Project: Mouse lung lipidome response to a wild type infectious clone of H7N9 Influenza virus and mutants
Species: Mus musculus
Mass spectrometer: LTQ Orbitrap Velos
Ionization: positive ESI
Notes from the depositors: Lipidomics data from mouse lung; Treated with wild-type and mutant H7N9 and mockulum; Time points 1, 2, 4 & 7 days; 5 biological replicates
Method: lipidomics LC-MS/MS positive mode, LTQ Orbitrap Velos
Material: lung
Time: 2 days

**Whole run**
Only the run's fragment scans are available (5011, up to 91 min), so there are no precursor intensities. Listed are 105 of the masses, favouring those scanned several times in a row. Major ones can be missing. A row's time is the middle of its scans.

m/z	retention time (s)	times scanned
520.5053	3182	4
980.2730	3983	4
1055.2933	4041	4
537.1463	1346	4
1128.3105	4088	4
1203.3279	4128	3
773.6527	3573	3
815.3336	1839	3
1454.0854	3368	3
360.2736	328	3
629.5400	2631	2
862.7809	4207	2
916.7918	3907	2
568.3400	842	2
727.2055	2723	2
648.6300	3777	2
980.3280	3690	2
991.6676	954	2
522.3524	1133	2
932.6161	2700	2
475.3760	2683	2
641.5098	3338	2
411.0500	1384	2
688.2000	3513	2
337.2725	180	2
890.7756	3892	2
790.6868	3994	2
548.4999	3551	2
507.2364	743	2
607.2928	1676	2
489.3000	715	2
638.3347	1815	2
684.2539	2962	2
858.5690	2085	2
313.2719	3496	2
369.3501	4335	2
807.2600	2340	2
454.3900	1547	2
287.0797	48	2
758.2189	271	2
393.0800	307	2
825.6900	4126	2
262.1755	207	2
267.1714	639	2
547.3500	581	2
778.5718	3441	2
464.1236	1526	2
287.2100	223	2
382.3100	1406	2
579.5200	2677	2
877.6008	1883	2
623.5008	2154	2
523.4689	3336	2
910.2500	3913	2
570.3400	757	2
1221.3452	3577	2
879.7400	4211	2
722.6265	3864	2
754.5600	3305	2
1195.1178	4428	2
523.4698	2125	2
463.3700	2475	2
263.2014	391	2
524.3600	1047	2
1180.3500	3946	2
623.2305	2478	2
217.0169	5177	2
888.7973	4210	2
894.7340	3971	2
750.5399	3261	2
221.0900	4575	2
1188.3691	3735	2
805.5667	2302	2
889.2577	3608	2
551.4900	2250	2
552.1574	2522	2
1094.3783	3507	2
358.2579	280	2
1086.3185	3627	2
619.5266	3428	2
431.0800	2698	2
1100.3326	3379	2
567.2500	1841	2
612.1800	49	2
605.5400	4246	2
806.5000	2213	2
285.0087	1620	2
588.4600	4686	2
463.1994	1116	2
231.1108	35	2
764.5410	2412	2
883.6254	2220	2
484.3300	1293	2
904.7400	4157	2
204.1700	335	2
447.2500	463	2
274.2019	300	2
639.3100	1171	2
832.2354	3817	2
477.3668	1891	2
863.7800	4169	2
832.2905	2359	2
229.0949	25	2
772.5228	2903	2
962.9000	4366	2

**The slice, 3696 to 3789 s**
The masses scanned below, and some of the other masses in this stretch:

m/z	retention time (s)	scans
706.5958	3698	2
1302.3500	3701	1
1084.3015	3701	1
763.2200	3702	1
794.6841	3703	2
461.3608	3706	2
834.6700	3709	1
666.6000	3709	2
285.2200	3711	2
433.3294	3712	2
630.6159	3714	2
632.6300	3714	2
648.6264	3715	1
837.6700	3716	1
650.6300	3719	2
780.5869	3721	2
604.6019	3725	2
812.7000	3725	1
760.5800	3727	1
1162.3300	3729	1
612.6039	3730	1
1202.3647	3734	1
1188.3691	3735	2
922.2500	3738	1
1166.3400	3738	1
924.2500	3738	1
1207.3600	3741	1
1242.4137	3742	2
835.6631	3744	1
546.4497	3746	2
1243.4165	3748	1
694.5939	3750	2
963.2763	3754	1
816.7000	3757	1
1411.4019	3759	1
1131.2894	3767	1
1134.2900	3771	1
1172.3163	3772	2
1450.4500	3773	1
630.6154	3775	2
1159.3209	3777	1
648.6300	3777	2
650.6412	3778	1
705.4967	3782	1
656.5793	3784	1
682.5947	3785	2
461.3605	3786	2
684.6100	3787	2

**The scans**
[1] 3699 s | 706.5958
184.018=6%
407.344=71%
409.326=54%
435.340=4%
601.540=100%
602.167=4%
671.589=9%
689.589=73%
Composition C43H80NO6+; not identified further. This scan alone may not settle the call.

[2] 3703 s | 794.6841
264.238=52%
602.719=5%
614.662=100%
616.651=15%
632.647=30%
Composition C48H92NO7+; not identified further. This scan alone may not settle the call.

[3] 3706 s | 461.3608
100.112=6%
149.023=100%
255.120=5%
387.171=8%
Ion C29H49O4+, likely [M+H]+ of C29H48O4; structure open. Confidence 0.91. Class: Benzene and substituted derivatives.
Assigned peaks:
149.023: C8H5O3+
Possible structures for C29H48O4 [M+H]+ (probability):
1-O-decyl 2-O-undecyl benzene-1,2-dicarboxylate, CCCCCCCCCCCOC(=O)c1ccccc1C(=O)OCCCCCCCCCC, p=16%
2-henicosoxycarbonylbenzoic acid, CCCCCCCCCCCCCCCCCCCCCOC(=O)c1ccccc1C(=O)O, p=10%
2-O-heptan-2-yl 1-O-tetradecyl benzene-1,2-dicarboxylate, CCCCCCCCCCCCCCOC(=O)c1ccccc1C(=O)OC(C)CCCCC, p=3%
none of these, p=71%

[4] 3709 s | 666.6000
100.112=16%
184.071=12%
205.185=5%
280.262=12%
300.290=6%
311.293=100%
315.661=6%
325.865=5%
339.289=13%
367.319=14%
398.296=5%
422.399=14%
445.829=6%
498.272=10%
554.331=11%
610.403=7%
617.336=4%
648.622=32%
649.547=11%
A weak lead: Cer 41:2;O4, C41H79NO5, [M+H]+. This scan alone may not settle the call. Confidence 0.57.
Assigned peaks:
422.399: C27H52NO2+
367.319: C23H43O3+
339.289: C21H39O3+
311.293: C20H39O2+
280.262: C18H34NO+
100.112: C6H14N+

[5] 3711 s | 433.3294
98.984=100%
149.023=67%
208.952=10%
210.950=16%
Tentative composition C27H45O4+. Some main peaks are unassigned, so the spectrum may be mixed.

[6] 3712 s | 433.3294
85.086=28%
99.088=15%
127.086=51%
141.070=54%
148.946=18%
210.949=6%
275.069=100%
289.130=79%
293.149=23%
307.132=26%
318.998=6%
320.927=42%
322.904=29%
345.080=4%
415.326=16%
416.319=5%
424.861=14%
Tentative composition C27H45O4+. The call may need more than this one scan. Some main peaks are unassigned, so the spectrum may be mixed.

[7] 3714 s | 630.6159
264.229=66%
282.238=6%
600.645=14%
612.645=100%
Tentative composition C42H80NO2+. This scan alone may not settle the call. Some main peaks are unassigned, so the spectrum may be mixed.

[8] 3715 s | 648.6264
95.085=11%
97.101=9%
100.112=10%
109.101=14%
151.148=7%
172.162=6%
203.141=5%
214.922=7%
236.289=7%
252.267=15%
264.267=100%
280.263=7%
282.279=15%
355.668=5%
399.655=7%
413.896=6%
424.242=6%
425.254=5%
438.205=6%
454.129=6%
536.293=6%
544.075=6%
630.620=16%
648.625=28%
Fragments are those of a ceramide. Mass fits Cer 18:1;O2/24:1, C42H81NO3, as [M+H]+.
Assigned peaks:
648.625: precursor
630.620: C42H80NO2+ loss of H2O
282.279: C18H36NO+
280.263: C18H34NO+
264.267: C18H34N+
252.267: C17H34N+
151.148: C11H19+
109.101: C8H13+
100.112: C6H14N+
97.101: C7H13+
95.085: C7H11+

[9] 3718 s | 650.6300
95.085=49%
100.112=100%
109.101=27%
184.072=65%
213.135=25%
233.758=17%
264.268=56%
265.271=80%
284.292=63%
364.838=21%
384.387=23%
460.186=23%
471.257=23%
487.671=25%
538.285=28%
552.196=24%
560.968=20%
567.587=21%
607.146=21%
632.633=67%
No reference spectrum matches. Formula: undetermined. Low-mass fragments fit 109.101 C8H13+, 100.112 C6H14N+, 95.085 C7H11+.

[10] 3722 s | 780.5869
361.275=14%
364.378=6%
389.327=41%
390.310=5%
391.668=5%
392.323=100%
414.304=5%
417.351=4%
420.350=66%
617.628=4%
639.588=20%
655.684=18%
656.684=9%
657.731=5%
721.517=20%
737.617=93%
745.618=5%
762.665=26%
Tentative composition C45H83NO7P+.

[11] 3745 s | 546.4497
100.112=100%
Tentative composition C34H60NO4+. This scan alone may not settle the call. Confidence 0.72.
Assigned peaks:
100.112: C6H14N+

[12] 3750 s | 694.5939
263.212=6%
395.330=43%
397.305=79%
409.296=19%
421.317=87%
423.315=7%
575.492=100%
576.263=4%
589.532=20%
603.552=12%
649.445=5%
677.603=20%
Composition C42H80NO6+; not identified further. Confidence 0.96. Class: Glycerolipids. This scan alone may not settle the call.
Assigned peaks:
603.552: C36H75O6+ loss of C6H5N
575.492: C36H65NO4+•
421.317: C25H43NO4+•

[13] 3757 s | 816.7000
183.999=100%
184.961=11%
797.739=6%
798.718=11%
Tentative composition C47H96N2O6P+. What was isolated is the M+1 isotope of that ion.

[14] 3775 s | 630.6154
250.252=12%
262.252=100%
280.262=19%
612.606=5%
Composition C42H80NO2+; not identified further. Confidence 1.00. Class: Fatty Acyls.
Assigned peaks:
612.606: C42H78NO+ loss of H2O
280.262: C18H34NO+
262.252: C18H32N+
250.252: C17H32N+

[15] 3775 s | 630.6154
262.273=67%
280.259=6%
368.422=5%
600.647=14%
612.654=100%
Composition C42H80NO2+; not identified further. This scan alone may not settle the call. Some main peaks are unassigned, so the spectrum may be mixed.

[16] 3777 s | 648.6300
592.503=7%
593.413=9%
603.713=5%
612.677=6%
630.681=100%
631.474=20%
Likely inorganic or metal-containing ion. Confidence 0.65.

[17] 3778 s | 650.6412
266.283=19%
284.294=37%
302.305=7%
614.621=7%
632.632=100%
Ion C42H84NO3+, likely [M+H]+ of C42H83NO3; structure open. Confidence 1.00. Class: Sphingolipids.
Assigned peaks:
632.632: C42H82NO2+ loss of H2O
614.621: C42H80NO+ loss of 2 H2O
302.305: C18H40NO2+
284.294: C18H38NO+
266.283: C18H36N+

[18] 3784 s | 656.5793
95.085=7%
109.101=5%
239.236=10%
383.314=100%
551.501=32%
Ion C39H78NO6+, likely [M+NH4]+ of C39H74O6; structure open. Confidence 0.99. Class: Glycerolipids.
Assigned peaks:
551.501: C35H67O4+
383.314: C23H43O4+
239.236: C16H31O+
109.101: C8H13+
95.085: C7H11+

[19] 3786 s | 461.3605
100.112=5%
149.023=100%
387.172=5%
Ion C29H49O4+, likely [M+H]+ of C29H48O4; structure open. Confidence 0.91. Class: Benzene and substituted derivatives.
Assigned peaks:
149.023: C8H5O3+
Possible structures for C29H48O4 [M+H]+ (probability):
1-O-decyl 2-O-undecyl benzene-1,2-dicarboxylate, CCCCCCCCCCCOC(=O)c1ccccc1C(=O)OCCCCCCCCCC, p=16%
2-henicosoxycarbonylbenzoic acid, CCCCCCCCCCCCCCCCCCCCCOC(=O)c1ccccc1C(=O)O, p=10%
2-O-heptan-2-yl 1-O-tetradecyl benzene-1,2-dicarboxylate, CCCCCCCCCCCCCCOC(=O)c1ccccc1C(=O)OC(C)CCCCC, p=3%
none of these, p=71%

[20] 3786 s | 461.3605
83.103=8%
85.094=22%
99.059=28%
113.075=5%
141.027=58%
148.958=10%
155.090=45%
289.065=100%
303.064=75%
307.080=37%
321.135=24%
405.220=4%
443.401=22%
Composition C29H49O4+; not identified further. This scan alone may not settle the call. Some main peaks are unassigned, so the spectrum may be mixed.

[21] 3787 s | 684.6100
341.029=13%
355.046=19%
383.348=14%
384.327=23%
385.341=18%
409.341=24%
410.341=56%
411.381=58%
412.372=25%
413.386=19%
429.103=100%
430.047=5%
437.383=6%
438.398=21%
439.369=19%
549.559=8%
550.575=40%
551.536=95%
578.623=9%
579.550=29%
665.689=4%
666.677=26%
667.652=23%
Tentative composition C41H82NO6+.

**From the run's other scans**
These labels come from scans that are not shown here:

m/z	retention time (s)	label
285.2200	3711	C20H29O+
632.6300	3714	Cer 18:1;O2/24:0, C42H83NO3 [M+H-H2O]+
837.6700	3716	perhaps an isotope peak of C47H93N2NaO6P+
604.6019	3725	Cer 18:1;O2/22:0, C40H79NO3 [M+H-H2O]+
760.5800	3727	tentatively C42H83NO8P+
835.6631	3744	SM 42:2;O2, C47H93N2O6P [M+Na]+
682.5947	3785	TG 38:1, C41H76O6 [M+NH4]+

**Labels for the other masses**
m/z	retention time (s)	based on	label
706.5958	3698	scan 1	probably C43H80NO6+
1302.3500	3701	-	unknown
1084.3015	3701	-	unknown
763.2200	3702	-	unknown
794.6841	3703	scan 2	probably C48H92NO7+
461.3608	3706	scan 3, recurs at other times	probably C29H48O4 [M+H]+ (perhaps background, or a peak's tail)
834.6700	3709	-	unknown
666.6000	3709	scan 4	tentatively Cer 41:2;O4, C41H79NO5 [M+H]+
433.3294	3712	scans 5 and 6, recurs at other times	tentatively C27H45O4+ (the spectrum may be mixed) (perhaps background, or a peak's tail)
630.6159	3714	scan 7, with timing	probably [M+H-H2O]+ of the molecule that gives 648.6264 (Cer 18:1;O2/24:1)
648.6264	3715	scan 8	Cer 18:1;O2/24:1, C42H81NO3 [M+H]+
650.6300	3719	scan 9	unknown
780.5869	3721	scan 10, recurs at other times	tentatively C45H83NO7P+ (perhaps background, or a peak's tail)
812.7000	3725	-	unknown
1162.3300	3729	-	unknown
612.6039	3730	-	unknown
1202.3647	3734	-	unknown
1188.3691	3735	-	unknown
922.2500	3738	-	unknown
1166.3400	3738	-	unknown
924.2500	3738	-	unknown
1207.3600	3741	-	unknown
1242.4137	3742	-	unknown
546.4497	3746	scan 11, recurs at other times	tentatively C34H60NO4+ (perhaps background, or a peak's tail)
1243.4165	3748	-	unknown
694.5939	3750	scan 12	probably C42H80NO6+
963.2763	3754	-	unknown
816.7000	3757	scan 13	perhaps an isotope peak of C47H96N2O6P+
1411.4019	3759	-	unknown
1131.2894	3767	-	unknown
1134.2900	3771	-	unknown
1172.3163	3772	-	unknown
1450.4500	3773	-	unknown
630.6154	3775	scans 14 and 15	C42H80NO2+
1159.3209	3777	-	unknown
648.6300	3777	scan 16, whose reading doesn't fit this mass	unknown
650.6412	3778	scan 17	probably C42H83NO3 [M+H]+
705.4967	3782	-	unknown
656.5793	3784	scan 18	probably C39H74O6 [M+NH4]+
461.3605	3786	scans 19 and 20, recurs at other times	probably C29H48O4 [M+H]+ (perhaps background, or a peak's tail)
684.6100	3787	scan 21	tentatively C41H82NO6+

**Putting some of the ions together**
- At 3715 s, 2 masses probably come from one molecule, Cer 18:1;O2/24:1 (C42H81NO3): 648.6264 [M+H]+ and 630.6159 [M+H-H2O]+.